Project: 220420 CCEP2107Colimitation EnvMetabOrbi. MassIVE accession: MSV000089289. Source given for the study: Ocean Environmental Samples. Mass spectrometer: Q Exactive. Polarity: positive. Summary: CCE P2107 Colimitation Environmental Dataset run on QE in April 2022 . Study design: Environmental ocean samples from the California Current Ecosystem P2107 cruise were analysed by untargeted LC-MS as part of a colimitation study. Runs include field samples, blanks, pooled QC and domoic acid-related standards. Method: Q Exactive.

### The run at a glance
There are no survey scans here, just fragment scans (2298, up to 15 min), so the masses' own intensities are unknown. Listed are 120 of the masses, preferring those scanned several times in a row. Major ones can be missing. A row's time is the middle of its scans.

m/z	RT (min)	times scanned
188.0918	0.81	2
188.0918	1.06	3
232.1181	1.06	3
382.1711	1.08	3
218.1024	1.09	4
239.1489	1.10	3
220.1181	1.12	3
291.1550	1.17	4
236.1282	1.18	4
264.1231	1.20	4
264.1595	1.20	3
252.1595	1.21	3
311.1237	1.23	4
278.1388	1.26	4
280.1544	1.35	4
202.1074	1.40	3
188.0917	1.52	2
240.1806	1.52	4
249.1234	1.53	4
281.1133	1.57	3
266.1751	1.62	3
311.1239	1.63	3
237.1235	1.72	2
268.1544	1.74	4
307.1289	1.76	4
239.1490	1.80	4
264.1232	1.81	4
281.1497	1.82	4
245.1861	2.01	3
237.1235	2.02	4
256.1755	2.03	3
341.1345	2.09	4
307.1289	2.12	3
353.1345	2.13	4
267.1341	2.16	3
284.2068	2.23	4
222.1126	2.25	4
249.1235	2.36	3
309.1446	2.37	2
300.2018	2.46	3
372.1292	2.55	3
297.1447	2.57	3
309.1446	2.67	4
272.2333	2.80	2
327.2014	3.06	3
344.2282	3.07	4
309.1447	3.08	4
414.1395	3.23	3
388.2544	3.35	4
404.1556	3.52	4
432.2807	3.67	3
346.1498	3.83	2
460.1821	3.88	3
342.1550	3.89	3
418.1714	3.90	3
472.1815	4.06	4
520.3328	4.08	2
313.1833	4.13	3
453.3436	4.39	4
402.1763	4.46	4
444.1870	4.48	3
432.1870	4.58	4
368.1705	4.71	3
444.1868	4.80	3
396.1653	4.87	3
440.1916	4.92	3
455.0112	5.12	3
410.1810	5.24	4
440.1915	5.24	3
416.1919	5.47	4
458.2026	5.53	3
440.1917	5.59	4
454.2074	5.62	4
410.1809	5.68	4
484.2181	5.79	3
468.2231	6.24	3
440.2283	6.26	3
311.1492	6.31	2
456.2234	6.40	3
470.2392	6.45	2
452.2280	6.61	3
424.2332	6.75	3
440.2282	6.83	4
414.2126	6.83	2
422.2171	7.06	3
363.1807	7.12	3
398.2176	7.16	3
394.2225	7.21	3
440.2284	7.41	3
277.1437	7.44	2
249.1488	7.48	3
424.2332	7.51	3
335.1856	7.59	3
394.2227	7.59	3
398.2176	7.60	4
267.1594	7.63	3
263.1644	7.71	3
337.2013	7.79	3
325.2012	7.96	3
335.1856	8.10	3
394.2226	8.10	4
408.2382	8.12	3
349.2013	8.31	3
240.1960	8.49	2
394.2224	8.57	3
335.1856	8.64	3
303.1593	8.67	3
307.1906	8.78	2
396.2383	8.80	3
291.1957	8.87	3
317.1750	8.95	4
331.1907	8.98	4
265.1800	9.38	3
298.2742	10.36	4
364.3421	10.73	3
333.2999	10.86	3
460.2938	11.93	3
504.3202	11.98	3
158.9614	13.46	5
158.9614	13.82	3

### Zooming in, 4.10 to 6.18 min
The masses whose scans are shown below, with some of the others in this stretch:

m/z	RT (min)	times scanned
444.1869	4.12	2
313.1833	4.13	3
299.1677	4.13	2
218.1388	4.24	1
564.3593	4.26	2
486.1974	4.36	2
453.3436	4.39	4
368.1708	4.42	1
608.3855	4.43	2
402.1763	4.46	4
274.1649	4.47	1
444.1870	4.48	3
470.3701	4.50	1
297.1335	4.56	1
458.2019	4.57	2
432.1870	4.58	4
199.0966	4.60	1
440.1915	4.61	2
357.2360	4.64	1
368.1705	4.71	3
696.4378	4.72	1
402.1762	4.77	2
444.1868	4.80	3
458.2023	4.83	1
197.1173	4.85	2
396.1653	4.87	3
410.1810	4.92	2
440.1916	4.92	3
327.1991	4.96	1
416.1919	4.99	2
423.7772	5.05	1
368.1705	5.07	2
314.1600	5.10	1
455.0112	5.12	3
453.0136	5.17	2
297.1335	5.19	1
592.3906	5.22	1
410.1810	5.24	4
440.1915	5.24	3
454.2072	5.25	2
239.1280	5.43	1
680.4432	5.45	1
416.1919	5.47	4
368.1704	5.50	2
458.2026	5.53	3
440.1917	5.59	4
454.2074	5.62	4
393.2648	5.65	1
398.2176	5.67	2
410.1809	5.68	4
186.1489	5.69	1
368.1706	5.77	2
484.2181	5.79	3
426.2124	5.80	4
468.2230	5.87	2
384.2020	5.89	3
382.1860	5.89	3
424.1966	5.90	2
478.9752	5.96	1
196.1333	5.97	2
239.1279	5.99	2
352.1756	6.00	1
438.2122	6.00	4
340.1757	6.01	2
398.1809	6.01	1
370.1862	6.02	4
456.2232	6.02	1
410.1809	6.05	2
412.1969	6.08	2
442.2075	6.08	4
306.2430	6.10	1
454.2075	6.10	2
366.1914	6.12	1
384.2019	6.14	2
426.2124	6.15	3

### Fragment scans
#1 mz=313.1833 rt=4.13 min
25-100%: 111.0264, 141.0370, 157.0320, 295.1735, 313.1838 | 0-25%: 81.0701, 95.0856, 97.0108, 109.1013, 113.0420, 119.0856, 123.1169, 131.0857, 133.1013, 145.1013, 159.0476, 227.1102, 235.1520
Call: Tentative composition C17H29O3S+. Estimated probability 0.85.
Peak assignments: 81.0701 C6H9+; 95.0856 C7H11+; 97.0108 C5H5S+; 109.1013 C8H13+; 111.0264 C6H7S+; 113.0420 C6H9S+; 119.0856 C9H11+; 123.1169 C9H15+; 131.0857 C10H11+; 141.0370 C7H9OS+; 145.1013 C11H13+; 157.0320 C7H9O2S+; 159.0476 C7H11O2S+; 227.1102 C12H19O2S+ (loss of C5H10O); 235.1520 C15H23S+ (loss of C2H6O3); 295.1735 C17H27O2S+ (loss of H2O); 313.1838 precursor

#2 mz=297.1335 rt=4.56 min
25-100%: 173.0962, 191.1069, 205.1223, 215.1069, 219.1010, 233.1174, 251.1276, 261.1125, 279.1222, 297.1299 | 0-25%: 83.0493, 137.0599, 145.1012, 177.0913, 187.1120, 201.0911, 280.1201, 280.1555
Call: Ion C15H21O6+, likely [M+H]+ of C15H20O6; structure open. Estimated probability 0.97.
Peak assignments: 83.0493 C5H7O+; 137.0599 C8H9O2+; 145.1012 C11H13+; 173.0962 C12H13O+; 177.0913 C11H13O2+; 187.1120 C13H15O+; 191.1069 C12H15O2+; 201.0911 C13H13O2+; 205.1223 C13H17O2+ (loss of C2H4O4); 215.1069 C14H15O2+; 219.1010 C13H15O3+ (loss of C2H6O3); 233.1174 C14H17O3+ (loss of CH2O2 + H2O); 251.1276 C14H19O4+ (loss of CH2O2); 261.1125 C15H17O4+ (loss of 2 H2O); 279.1222 C15H19O5+ (loss of H2O)

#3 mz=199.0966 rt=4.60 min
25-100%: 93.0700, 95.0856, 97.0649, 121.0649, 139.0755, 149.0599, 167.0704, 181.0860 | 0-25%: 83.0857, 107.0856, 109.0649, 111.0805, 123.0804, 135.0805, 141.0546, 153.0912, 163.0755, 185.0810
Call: Ion C10H15O4+, likely [M+H]+ of C10H14O4; structure open. Estimated probability 0.91.
Peak assignments: 83.0857 C6H11+; 93.0700 C7H9+; 95.0856 C7H11+; 97.0649 C6H9O+; 107.0856 C8H11+ (loss of C2H4O4); 109.0649 C7H9O+ (loss of C3H6O3); 111.0805 C7H11O+ (loss of C3H4O3); 121.0649 C8H9O+ (loss of C2H6O3); 123.0804 C8H11O+ (loss of C2H4O3); 135.0805 C9H11O+ (loss of CH2O2 + H2O); 139.0755 C8H11O2+ (loss of C2H4O2); 141.0546 C7H9O3+ (loss of C3H6O); 149.0599 C9H9O2+; 153.0912 C9H13O2+ (loss of CH2O2); 163.0755 C10H11O2+ (loss of 2 H2O); 167.0704 C9H11O3+ (loss of CH4O); 181.0860 C10H13O3+ (loss of H2O); 185.0810 C9H13O4+ (loss of CH2)

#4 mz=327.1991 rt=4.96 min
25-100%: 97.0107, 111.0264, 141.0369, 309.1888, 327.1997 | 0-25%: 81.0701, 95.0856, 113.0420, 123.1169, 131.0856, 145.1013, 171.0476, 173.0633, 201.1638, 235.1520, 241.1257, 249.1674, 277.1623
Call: Ion formula C18H31O3S+; adduct and structure open. Estimated probability 0.95.
Peak assignments: 81.0701 C6H9+; 95.0856 C7H11+; 97.0107 C5H5S+; 111.0264 C6H7S+; 113.0420 C6H9S+; 123.1169 C9H15+; 131.0856 C10H11+; 141.0369 C7H9OS+; 145.1013 C11H13+; 171.0476 C8H11O2S+; 173.0633 C8H13O2S+; 201.1638 C15H21+; 235.1520 C15H23S+ (loss of C3H8O3); 241.1257 C13H21O2S+ (loss of C5H10O); 249.1674 C16H25S+ (loss of C2H6O3); 277.1623 C17H25OS+; 309.1888 C18H29O2S+ (loss of H2O); 327.1997 precursor

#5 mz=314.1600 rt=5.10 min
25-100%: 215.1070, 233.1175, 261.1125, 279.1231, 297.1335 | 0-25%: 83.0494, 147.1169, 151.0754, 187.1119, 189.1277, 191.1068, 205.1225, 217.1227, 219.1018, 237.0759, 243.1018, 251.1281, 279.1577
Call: Level 3: related to the [M+NH4]+ ion of Ambrosic acid, C=C(C(=O)O)C1CC2(C)C(=O)CCC23OC1CC3C, with +O2 (+31.9898 Da). Likely C15H20O6, observed as [M+NH4]+. The link is tentative.
Peak assignments: 147.1169 C11H15+; 151.0754 C9H11O2+; 187.1119 C13H15O+; 191.1068 C12H15O2+; 205.1225 C13H17O2+; 215.1070 C14H15O2+; 217.1227 C14H17O2+; 219.1018 C13H15O3+; 233.1175 C14H17O3+; 243.1018 C15H15O3+; 251.1281 C14H19O4+ (loss of CH5NO2); 261.1125 C15H17O4+ (loss of 2 H2O + NH3); 279.1231 C15H19O5+ (loss of H2O + NH3); 297.1335 C15H21O6+ (loss of NH3)

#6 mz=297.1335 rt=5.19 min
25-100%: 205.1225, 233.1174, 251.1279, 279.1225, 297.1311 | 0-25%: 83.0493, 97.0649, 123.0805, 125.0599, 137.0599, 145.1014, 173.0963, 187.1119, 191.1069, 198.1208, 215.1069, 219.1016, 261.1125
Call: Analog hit: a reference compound | CC1C(=O)OC2C1CCC1(C)C(=O)C(=O)C(O)C(C)C21 | [M+H]+ | delta +15.9949 | +O. Formula C15H20O6, [M+H]+. Treat the relationship as a lead only.
Peak assignments: 83.0493 C5H7O+; 97.0649 C6H9O+; 123.0805 C8H11O+; 125.0599 C7H9O2+; 145.1014 C11H13+; 173.0963 C12H13O+; 187.1119 C13H15O+; 191.1069 C12H15O2+; 205.1225 C13H17O2+ (loss of C2H4O4); 215.1069 C14H15O2+; 233.1174 C14H17O3+ (loss of CH2O2 + H2O); 251.1279 C14H19O4+ (loss of CH2O2); 261.1125 C15H17O4+ (loss of 2 H2O); 279.1225 C15H19O5+ (loss of H2O); 297.1311 precursor

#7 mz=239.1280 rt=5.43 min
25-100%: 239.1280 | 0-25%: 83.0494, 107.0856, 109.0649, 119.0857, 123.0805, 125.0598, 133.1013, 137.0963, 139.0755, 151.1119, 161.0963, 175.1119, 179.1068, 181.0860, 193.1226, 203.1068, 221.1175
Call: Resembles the [M+H-H2O]+ spectrum of artemisinin (CC1CCC2C(C)C(=O)OC3OC4(C)CCC1C32OO4, m/z 265.1434); the precursor differs by -C2H2. That gives C13H19O4+. The formula is firmer than the structure.
Peak assignments: 83.0494 C5H7O+; 107.0856 C8H11+; 109.0649 C7H9O+; 119.0857 C9H11+; 123.0805 C8H11O+; 125.0598 C7H9O2+; 137.0963 C9H13O+; 139.0755 C8H11O2+; 151.1119 C10H15O+ (loss of C3H4O3); 161.0963 C11H13O+ (loss of C2H6O3); 175.1119 C12H15O+ (loss of CH2O2 + H2O); 179.1068 C11H15O2+ (loss of C2H4O2); 181.0860 C10H13O3+ (loss of C3H6O); 193.1226 C12H17O2+ (loss of CH2O2); 203.1068 C13H15O2+ (loss of 2 H2O); 221.1175 C13H17O3+ (loss of H2O); 239.1280 precursor

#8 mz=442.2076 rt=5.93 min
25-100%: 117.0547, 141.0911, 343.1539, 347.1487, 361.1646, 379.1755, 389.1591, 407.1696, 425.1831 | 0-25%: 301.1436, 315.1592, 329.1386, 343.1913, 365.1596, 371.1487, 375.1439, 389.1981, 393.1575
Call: Ion C21H32NO9+, likely [M+NH4]+ of C21H28O9; structure open. Estimated probability 0.95.
Peak assignments: 117.0547 C5H9O3+; 141.0911 C8H13O2+; 301.1436 C18H21O4+; 315.1592 C19H23O4+; 329.1386 C19H21O5+; 343.1539 C20H23O5+; 347.1487 C19H23O6+; 361.1646 C20H25O6+; 365.1596 C19H25O7+ (loss of C2H7NO2); 371.1487 C21H23O6+; 375.1439 C20H23O7+; 379.1755 C20H27O7+ (loss of CH5NO2); 389.1591 C21H25O7+ (loss of 2 H2O + NH3); 407.1696 C21H27O8+ (loss of H2O + NH3)

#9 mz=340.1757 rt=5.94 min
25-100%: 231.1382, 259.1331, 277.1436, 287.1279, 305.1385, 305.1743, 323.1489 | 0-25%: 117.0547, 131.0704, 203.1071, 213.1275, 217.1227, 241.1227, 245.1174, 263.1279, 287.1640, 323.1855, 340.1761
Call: Ion C17H26NO6+, likely [M+NH4]+ of C17H22O6; structure open. Estimated probability 0.98.
Peak assignments: 117.0547 C5H9O3+; 131.0704 C6H11O3+; 203.1071 C13H15O2+; 213.1275 C15H17O+; 217.1227 C14H17O2+; 231.1382 C15H19O2+; 241.1227 C16H17O2+; 245.1174 C15H17O3+; 259.1331 C16H19O3+; 263.1279 C15H19O4+ (loss of C2H7NO2); 277.1436 C16H21O4+ (loss of CH5NO2); 287.1279 C17H19O4+ (loss of 2 H2O + NH3); 305.1385 C17H21O5+ (loss of H2O + NH3); 323.1489 C17H23O6+ (loss of NH3); 340.1761 precursor

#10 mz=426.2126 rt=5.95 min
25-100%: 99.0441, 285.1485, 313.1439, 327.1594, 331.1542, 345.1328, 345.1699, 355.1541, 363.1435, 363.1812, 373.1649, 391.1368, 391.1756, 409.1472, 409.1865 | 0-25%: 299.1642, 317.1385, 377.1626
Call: Ion C21H32NO8+, likely [M+NH4]+ of C21H28O8; structure open. Estimated probability 0.97.
Peak assignments: 99.0441 C5H7O2+; 285.1485 C18H21O3+; 299.1642 C19H23O3+; 313.1439 C19H21O4+; 317.1385 C18H21O5+; 327.1594 C20H23O4+; 331.1542 C19H23O5+; 345.1328 C19H21O6+; 345.1699 C20H25O5+; 355.1541 C21H23O5+; 363.1435 C19H23O7+; 363.1812 C20H27O6+ (loss of CH5NO2); 373.1649 C21H25O6+ (loss of 2 H2O + NH3); 391.1756 C21H27O7+ (loss of H2O + NH3); 409.1865 C21H29O8+ (loss of NH3)

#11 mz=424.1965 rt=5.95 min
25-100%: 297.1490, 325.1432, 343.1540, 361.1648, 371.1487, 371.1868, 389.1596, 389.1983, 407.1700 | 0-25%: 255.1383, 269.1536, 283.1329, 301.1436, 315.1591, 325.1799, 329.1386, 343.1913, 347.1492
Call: Ion C21H30NO8+, likely [M+NH4]+ of C21H26O8; structure open. Estimated probability 0.96.
Peak assignments: 255.1383 C17H19O2+; 269.1536 C18H21O2+; 283.1329 C18H19O3+; 297.1490 C19H21O3+; 301.1436 C18H21O4+; 315.1591 C19H23O4+; 325.1432 C20H21O4+; 329.1386 C19H21O5+; 343.1540 C20H23O5+; 347.1492 C19H23O6+ (loss of C2H7NO2); 361.1648 C20H25O6+ (loss of CH5NO2); 371.1487 C21H23O6+ (loss of 2 H2O + NH3); 389.1596 C21H25O7+ (loss of H2O + NH3); 407.1700 C21H27O8+ (loss of NH3)

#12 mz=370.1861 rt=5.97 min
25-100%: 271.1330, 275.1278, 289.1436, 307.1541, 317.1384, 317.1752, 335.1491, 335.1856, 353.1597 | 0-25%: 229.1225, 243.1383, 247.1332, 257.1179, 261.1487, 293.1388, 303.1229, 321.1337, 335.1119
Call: Ion C18H28NO7+, likely [M+NH4]+ of C18H24O7; structure open. Estimated probability 0.98.
Peak assignments: 229.1225 C15H17O2+; 243.1383 C16H19O2+; 247.1332 C15H19O3+; 257.1179 C16H17O3+; 261.1487 C16H21O3+; 271.1330 C17H19O3+; 275.1278 C16H19O4+; 289.1436 C17H21O4+; 293.1388 C16H21O5+ (loss of C2H7NO2); 303.1229 C17H19O5+; 307.1541 C17H23O5+ (loss of CH5NO2); 317.1384 C18H21O5+ (loss of 2 H2O + NH3); 321.1337 C17H21O6+; 335.1491 C18H23O6+ (loss of H2O + NH3); 353.1597 C18H25O7+ (loss of NH3)

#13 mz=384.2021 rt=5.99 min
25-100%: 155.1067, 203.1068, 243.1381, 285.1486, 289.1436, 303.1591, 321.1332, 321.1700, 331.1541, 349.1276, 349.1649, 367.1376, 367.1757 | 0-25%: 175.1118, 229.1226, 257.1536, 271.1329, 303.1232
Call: Ion C19H30NO7+, likely [M+NH4]+ of C19H26O7; structure open. Estimated probability 0.97.
Peak assignments: 155.1067 C9H15O2+; 175.1118 C12H15O+; 203.1068 C13H15O2+; 243.1381 C16H19O2+; 257.1536 C17H21O2+; 271.1329 C17H19O3+; 285.1486 C18H21O3+; 289.1436 C17H21O4+; 303.1232 C17H19O5+; 303.1591 C18H23O4+; 321.1332 C17H21O6+; 321.1700 C18H25O5+ (loss of CH5NO2); 331.1541 C19H23O5+ (loss of 2 H2O + NH3); 349.1649 C19H25O6+ (loss of H2O + NH3); 367.1757 C19H27O7+ (loss of NH3)

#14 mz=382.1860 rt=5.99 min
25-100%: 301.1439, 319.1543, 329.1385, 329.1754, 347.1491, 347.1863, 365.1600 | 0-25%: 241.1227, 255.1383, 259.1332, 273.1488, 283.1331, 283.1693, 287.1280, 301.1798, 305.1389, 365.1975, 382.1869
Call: Ion C19H28NO7+, likely [M+NH4]+ of C19H24O7; structure open. Estimated probability 0.97.
Peak assignments: 241.1227 C16H17O2+; 255.1383 C17H19O2+; 259.1332 C16H19O3+; 273.1488 C17H21O3+; 283.1331 C18H19O3+; 287.1280 C17H19O4+; 301.1439 C18H21O4+; 305.1389 C17H21O5+ (loss of C2H7NO2); 319.1543 C18H23O5+ (loss of CH5NO2); 329.1385 C19H21O5+ (loss of 2 H2O + NH3); 347.1491 C19H23O6+ (loss of H2O + NH3); 365.1600 C19H25O7+ (loss of NH3); 382.1869 precursor

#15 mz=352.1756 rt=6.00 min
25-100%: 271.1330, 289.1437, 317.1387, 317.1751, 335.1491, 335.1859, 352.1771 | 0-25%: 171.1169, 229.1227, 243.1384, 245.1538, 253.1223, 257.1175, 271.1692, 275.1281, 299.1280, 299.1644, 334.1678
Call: Ion formula C18H26NO6+; adduct and structure open. Estimated probability 1.00.
Peak assignments: 171.1169 C13H15+; 229.1227 C15H17O2+; 243.1384 C16H19O2+; 245.1538 C16H21O2+; 253.1223 C17H17O2+; 257.1175 C16H17O3+; 271.1330 C17H19O3+; 275.1281 C16H19O4+ (loss of C2H7NO2); 289.1437 C17H21O4+ (loss of CH5NO2); 299.1280 C18H19O4+ (loss of 2 H2O + NH3); 317.1387 C18H21O5+ (loss of H2O + NH3); 335.1491 C18H23O6+ (loss of NH3); 352.1771 precursor

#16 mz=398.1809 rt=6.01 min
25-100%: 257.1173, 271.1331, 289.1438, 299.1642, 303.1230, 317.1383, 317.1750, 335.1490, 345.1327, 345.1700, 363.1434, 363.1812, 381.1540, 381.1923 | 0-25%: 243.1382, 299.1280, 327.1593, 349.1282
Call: Ion C19H28NO8+, likely [M+NH4]+ of C19H24O8; structure open. Estimated probability 0.98.
Peak assignments: 243.1382 C16H19O2+; 257.1173 C16H17O3+; 271.1331 C17H19O3+; 289.1438 C17H21O4+; 299.1280 C18H19O4+; 303.1230 C17H19O5+; 317.1383 C18H21O5+; 335.1490 C18H23O6+ (loss of CH5NO2); 345.1327 C19H21O6+ (loss of 2 H2O + NH3); 349.1282 C18H21O7+; 363.1434 C19H23O7+ (loss of H2O + NH3); 381.1540 C19H25O8+ (loss of NH3)

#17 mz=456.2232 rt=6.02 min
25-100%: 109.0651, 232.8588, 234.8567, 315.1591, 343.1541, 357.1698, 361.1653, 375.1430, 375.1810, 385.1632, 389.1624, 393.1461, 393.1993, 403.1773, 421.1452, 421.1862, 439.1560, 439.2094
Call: Ion formula C22H34NO9+; adduct and structure open. Estimated probability 0.97.
Peak assignments: 109.0651 C7H9O+; 315.1591 C19H23O4+; 343.1541 C20H23O5+; 357.1698 C21H25O5+; 361.1653 C20H25O6+; 375.1810 C21H27O6+; 421.1862 C22H29O8+ (loss of H2O + NH3)

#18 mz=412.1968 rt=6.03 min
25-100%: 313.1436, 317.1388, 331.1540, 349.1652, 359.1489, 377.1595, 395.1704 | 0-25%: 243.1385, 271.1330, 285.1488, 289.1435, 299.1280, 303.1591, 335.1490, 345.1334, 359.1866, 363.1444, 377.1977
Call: Ion C20H30NO8+, likely [M+NH4]+ of C20H26O8; structure open. Estimated probability 0.99.
Peak assignments: 243.1385 C16H19O2+; 271.1330 C17H19O3+; 285.1488 C18H21O3+; 289.1435 C17H21O4+; 299.1280 C18H19O4+; 303.1591 C18H23O4+; 313.1436 C19H21O4+; 317.1388 C18H21O5+; 331.1540 C19H23O5+; 335.1490 C18H23O6+ (loss of C2H7NO2); 345.1334 C19H21O6+; 349.1652 C19H25O6+ (loss of CH5NO2); 359.1489 C20H23O6+ (loss of 2 H2O + NH3); 363.1444 C19H23O7+; 377.1595 C20H25O7+ (loss of H2O + NH3); 395.1704 C20H27O8+ (loss of NH3)

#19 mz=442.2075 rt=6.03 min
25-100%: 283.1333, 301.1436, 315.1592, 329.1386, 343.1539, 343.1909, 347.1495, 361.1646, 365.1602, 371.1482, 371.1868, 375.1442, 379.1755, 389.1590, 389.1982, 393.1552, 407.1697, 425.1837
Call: Ion C21H32NO9+, likely [M+NH4]+ of C21H28O9; structure open. Estimated probability 0.96.
Peak assignments: 283.1333 C18H19O3+; 301.1436 C18H21O4+; 315.1592 C19H23O4+; 329.1386 C19H21O5+; 343.1539 C20H23O5+; 347.1495 C19H23O6+; 361.1646 C20H25O6+; 365.1602 C19H25O7+ (loss of C2H7NO2); 375.1442 C20H23O7+; 379.1755 C20H27O7+ (loss of CH5NO2); 389.1590 C21H25O7+ (loss of 2 H2O + NH3); 393.1552 C20H25O8+; 407.1697 C21H27O8+ (loss of H2O + NH3)

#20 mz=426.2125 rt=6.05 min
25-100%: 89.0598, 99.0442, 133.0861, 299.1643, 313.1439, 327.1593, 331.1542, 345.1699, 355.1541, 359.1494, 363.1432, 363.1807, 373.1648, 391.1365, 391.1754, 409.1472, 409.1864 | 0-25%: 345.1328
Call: Ion C21H32NO8+, likely [M+NH4]+ of C21H28O8; structure open. Estimated probability 0.96.
Peak assignments: 89.0598 C4H9O2+; 99.0442 C5H7O2+; 299.1643 C19H23O3+; 313.1439 C19H21O4+; 327.1593 C20H23O4+; 331.1542 C19H23O5+; 345.1328 C19H21O6+; 345.1699 C20H25O5+; 355.1541 C21H23O5+; 359.1494 C20H23O6+; 363.1432 C19H23O7+; 363.1807 C20H27O6+ (loss of CH5NO2); 373.1648 C21H25O6+ (loss of 2 H2O + NH3); 391.1754 C21H27O7+ (loss of H2O + NH3); 409.1864 C21H29O8+ (loss of NH3)

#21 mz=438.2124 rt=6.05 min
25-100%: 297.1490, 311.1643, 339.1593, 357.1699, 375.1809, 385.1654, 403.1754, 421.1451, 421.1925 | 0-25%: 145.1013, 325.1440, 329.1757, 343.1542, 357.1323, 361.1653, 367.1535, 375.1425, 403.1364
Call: Ion C22H32NO8+, likely [M+NH4]+ of C22H28O8; structure open. Estimated probability 0.95.
Peak assignments: 145.1013 C11H13+; 297.1490 C19H21O3+; 311.1643 C20H23O3+; 325.1440 C20H21O4+; 329.1757 C20H25O4+; 339.1593 C21H23O4+; 343.1542 C20H23O5+; 357.1699 C21H25O5+; 361.1653 C20H25O6+ (loss of C2H7NO2); 367.1535 C22H23O5+; 375.1809 C21H27O6+ (loss of CH5NO2); 385.1654 C22H25O6+ (loss of 2 H2O + NH3); 403.1754 C22H27O7+ (loss of H2O + NH3)

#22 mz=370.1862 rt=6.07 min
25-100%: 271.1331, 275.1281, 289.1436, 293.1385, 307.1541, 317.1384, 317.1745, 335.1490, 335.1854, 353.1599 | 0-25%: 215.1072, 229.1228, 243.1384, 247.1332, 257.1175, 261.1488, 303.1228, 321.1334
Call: Ion C18H28NO7+, likely [M+NH4]+ of C18H24O7; structure open. Estimated probability 0.99.
Peak assignments: 229.1228 C15H17O2+; 243.1384 C16H19O2+; 247.1332 C15H19O3+; 257.1175 C16H17O3+; 261.1488 C16H21O3+; 271.1331 C17H19O3+; 275.1281 C16H19O4+; 289.1436 C17H21O4+; 293.1385 C16H21O5+ (loss of C2H7NO2); 303.1228 C17H19O5+; 307.1541 C17H23O5+ (loss of CH5NO2); 317.1384 C18H21O5+ (loss of 2 H2O + NH3); 321.1334 C17H21O6+; 335.1490 C18H23O6+ (loss of H2O + NH3); 353.1599 C18H25O7+ (loss of NH3)

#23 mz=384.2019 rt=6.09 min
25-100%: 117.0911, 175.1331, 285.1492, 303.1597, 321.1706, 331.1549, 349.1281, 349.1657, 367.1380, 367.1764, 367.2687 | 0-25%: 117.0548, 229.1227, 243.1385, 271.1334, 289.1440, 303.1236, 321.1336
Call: Ion C19H30NO7+, likely [M+NH4]+ of C19H26O7; structure open. Estimated probability 0.98.
Peak assignments: 117.0548 C5H9O3+; 117.0911 C6H13O2+; 175.1331 C9H19O3+; 243.1385 C16H19O2+; 271.1334 C17H19O3+; 285.1492 C18H21O3+; 289.1440 C17H21O4+; 303.1236 C17H19O5+; 303.1597 C18H23O4+; 321.1336 C17H21O6+; 321.1706 C18H25O5+ (loss of CH5NO2); 331.1549 C19H23O5+ (loss of 2 H2O + NH3); 349.1657 C19H25O6+ (loss of H2O + NH3); 367.1764 C19H27O7+ (loss of NH3)

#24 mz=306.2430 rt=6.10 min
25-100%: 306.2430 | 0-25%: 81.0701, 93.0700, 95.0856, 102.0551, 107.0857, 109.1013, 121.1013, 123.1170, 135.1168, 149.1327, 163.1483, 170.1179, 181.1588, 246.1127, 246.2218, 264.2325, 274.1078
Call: Ion formula C19H32NO2+; adduct and structure open. Estimated probability 0.99.
Peak assignments: 81.0701 C6H9+; 93.0700 C7H9+; 95.0856 C7H11+; 102.0551 C4H8NO2+; 107.0857 C8H11+; 109.1013 C8H13+; 123.1170 C9H15+; 135.1168 C10H15+; 149.1327 C11H17+; 163.1483 C12H19+; 170.1179 C9H16NO2+; 181.1588 C12H21O+; 246.2218 C17H28N+ (loss of C2H4O2); 264.2325 C17H30NO+ (loss of C2H2O); 306.2430 precursor

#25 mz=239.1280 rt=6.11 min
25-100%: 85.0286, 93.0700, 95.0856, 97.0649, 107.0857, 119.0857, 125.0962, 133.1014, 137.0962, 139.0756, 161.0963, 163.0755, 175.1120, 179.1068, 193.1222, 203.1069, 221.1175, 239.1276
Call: Level 3: related to the [M+H-H2O]+ ion of artemisinin, CC1CCC2C(C)C(=O)OC3OC4(C)CCC1C32OO4, with -C2H2 (-26.0157 Da). Ion formula C13H19O4+. The formula is firmer than the structure.
Peak assignments: 93.0700 C7H9+; 95.0856 C7H11+; 97.0649 C6H9O+; 107.0857 C8H11+; 119.0857 C9H11+; 137.0962 C9H13O+; 139.0756 C8H11O2+; 161.0963 C11H13O+ (loss of C2H6O3); 163.0755 C10H11O2+ (loss of C3H8O2); 175.1120 C12H15O+ (loss of CH2O2 + H2O); 179.1068 C11H15O2+ (loss of C2H4O2); 193.1222 C12H17O2+ (loss of CH2O2); 203.1069 C13H15O2+ (loss of 2 H2O); 221.1175 C13H17O3+ (loss of H2O); 239.1276 precursor

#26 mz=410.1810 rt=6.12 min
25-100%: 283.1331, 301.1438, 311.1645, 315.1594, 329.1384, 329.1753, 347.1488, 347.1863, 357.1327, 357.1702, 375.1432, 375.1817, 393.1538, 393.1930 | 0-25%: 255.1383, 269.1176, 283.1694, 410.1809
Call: Ion C20H28NO8+, likely [M+NH4]+ of C20H24O8; structure open. Estimated probability 0.94.
Peak assignments: 255.1383 C17H19O2+; 269.1176 C17H17O3+; 283.1331 C18H19O3+; 283.1694 C19H23O2+; 301.1438 C18H21O4+; 315.1594 C19H23O4+ (loss of CH5NO4); 329.1384 C19H21O5+; 347.1488 C19H23O6+ (loss of CH5NO2); 357.1327 C20H21O6+ (loss of 2 H2O + NH3); 375.1432 C20H23O7+ (loss of H2O + NH3); 393.1538 C20H25O8+ (loss of NH3); 410.1809 precursor

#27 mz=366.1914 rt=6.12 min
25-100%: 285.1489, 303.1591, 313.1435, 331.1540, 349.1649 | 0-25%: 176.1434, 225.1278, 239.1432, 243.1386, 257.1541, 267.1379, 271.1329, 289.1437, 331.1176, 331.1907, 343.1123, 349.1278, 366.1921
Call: Ion formula C19H28NO6+; adduct and structure open. Estimated probability 1.00.
Peak assignments: 176.1434 C12H18N+; 225.1278 C16H17O+; 239.1432 C17H19O+; 243.1386 C16H19O2+; 257.1541 C17H21O2+; 267.1379 C18H19O2+; 271.1329 C17H19O3+; 285.1489 C18H21O3+; 289.1437 C17H21O4+ (loss of C2H7NO2); 303.1591 C18H23O4+ (loss of CH5NO2); 313.1435 C19H21O4+ (loss of 2 H2O + NH3); 331.1540 C19H23O5+ (loss of H2O + NH3); 349.1649 C19H25O6+ (loss of NH3); 366.1921 precursor

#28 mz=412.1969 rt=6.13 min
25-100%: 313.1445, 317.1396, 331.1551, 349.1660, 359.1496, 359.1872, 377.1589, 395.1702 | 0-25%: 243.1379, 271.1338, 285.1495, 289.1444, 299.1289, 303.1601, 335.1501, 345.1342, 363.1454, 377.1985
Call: Ion C20H30NO8+, likely [M+NH4]+ of C20H26O8; structure open. Estimated probability 0.98.
Peak assignments: 243.1379 C16H19O2+; 271.1338 C17H19O3+; 285.1495 C18H21O3+; 289.1444 C17H21O4+; 299.1289 C18H19O4+; 303.1601 C18H23O4+; 313.1445 C19H21O4+; 317.1396 C18H21O5+; 331.1551 C19H23O5+; 335.1501 C18H23O6+ (loss of C2H7NO2); 345.1342 C19H21O6+; 349.1660 C19H25O6+ (loss of CH5NO2); 359.1496 C20H23O6+ (loss of 2 H2O + NH3); 363.1454 C19H23O7+; 377.1589 C20H25O7+ (loss of H2O + NH3); 395.1702 C20H27O8+ (loss of NH3)

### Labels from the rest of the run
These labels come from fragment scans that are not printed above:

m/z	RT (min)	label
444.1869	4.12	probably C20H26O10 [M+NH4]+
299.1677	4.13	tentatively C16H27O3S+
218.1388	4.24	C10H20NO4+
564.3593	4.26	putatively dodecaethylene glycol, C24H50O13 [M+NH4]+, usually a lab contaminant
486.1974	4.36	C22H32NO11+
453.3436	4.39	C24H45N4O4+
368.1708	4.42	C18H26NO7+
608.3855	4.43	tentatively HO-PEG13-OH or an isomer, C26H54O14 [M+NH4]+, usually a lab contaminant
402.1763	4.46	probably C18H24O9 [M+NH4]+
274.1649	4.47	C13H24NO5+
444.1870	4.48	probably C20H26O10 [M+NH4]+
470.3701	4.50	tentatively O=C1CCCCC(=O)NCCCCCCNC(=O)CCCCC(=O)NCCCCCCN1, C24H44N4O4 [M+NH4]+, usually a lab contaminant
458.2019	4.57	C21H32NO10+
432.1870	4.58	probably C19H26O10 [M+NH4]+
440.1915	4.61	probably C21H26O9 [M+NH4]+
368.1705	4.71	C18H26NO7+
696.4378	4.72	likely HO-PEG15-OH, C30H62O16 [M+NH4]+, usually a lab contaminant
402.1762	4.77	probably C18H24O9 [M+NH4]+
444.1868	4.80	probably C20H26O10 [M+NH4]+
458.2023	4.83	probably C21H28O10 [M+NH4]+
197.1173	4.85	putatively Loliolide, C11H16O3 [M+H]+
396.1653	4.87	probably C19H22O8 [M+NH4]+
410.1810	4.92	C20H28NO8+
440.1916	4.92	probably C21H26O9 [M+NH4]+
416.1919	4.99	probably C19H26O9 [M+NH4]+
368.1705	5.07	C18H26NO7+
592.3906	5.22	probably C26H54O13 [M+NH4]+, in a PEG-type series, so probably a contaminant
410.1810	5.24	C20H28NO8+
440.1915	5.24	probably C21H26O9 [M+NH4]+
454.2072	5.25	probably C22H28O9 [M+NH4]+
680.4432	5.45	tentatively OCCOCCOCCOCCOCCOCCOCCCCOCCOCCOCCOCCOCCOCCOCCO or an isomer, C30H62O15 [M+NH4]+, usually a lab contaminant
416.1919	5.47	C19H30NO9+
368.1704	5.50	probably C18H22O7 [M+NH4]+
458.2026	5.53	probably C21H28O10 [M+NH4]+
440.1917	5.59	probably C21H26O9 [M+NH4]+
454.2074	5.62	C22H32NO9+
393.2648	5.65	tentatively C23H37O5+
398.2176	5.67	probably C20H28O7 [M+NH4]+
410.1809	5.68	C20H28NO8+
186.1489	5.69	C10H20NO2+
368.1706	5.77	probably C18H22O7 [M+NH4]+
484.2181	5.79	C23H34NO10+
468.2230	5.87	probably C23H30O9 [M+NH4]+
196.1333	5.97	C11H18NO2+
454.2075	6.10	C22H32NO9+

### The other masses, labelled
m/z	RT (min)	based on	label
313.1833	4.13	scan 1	tentatively C17H29O3S+
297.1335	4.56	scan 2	probably C15H20O6 [M+H]+
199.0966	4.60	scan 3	probably C10H14O4 [M+H]+
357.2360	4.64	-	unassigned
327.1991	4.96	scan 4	C18H31O3S+
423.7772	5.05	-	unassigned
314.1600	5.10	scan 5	probably C15H20O6 [M+NH4]+
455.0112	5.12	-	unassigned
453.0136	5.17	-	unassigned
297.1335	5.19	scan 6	probably C15H20O6 [M+H]+
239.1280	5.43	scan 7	C13H19O4+
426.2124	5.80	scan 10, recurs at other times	probably C21H28O8 [M+NH4]+ (perhaps background, or a peak's tail)
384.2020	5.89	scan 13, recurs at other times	probably C19H26O7 [M+NH4]+ (perhaps background, or a peak's tail)
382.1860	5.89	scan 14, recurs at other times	probably C19H24O7 [M+NH4]+ (perhaps background, or a peak's tail)
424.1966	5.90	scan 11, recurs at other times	probably C21H26O8 [M+NH4]+ (perhaps background, or a peak's tail)
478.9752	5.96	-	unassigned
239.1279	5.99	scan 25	C13H19O4+
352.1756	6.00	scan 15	C18H26NO6+
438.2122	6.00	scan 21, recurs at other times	probably C22H28O8 [M+NH4]+ (perhaps background, or a peak's tail)
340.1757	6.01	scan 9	probably C17H22O6 [M+NH4]+
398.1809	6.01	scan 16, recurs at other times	probably C19H24O8 [M+NH4]+ (perhaps background, or a peak's tail)
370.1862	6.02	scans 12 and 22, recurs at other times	probably C18H24O7 [M+NH4]+ (perhaps background, or a peak's tail)
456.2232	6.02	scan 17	C22H34NO9+
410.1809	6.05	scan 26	probably C20H24O8 [M+NH4]+
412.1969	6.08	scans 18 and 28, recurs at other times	probably C20H26O8 [M+NH4]+ (perhaps background, or a peak's tail)
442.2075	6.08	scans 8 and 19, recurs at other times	probably C21H28O9 [M+NH4]+ (perhaps background, or a peak's tail)
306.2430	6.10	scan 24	C19H32NO2+
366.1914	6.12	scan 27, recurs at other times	C19H28NO6+ (perhaps background, or a peak's tail)
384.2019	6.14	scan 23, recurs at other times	probably C19H26O7 [M+NH4]+ (perhaps background, or a peak's tail)
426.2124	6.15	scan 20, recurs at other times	probably C21H28O8 [M+NH4]+ (perhaps background, or a peak's tail)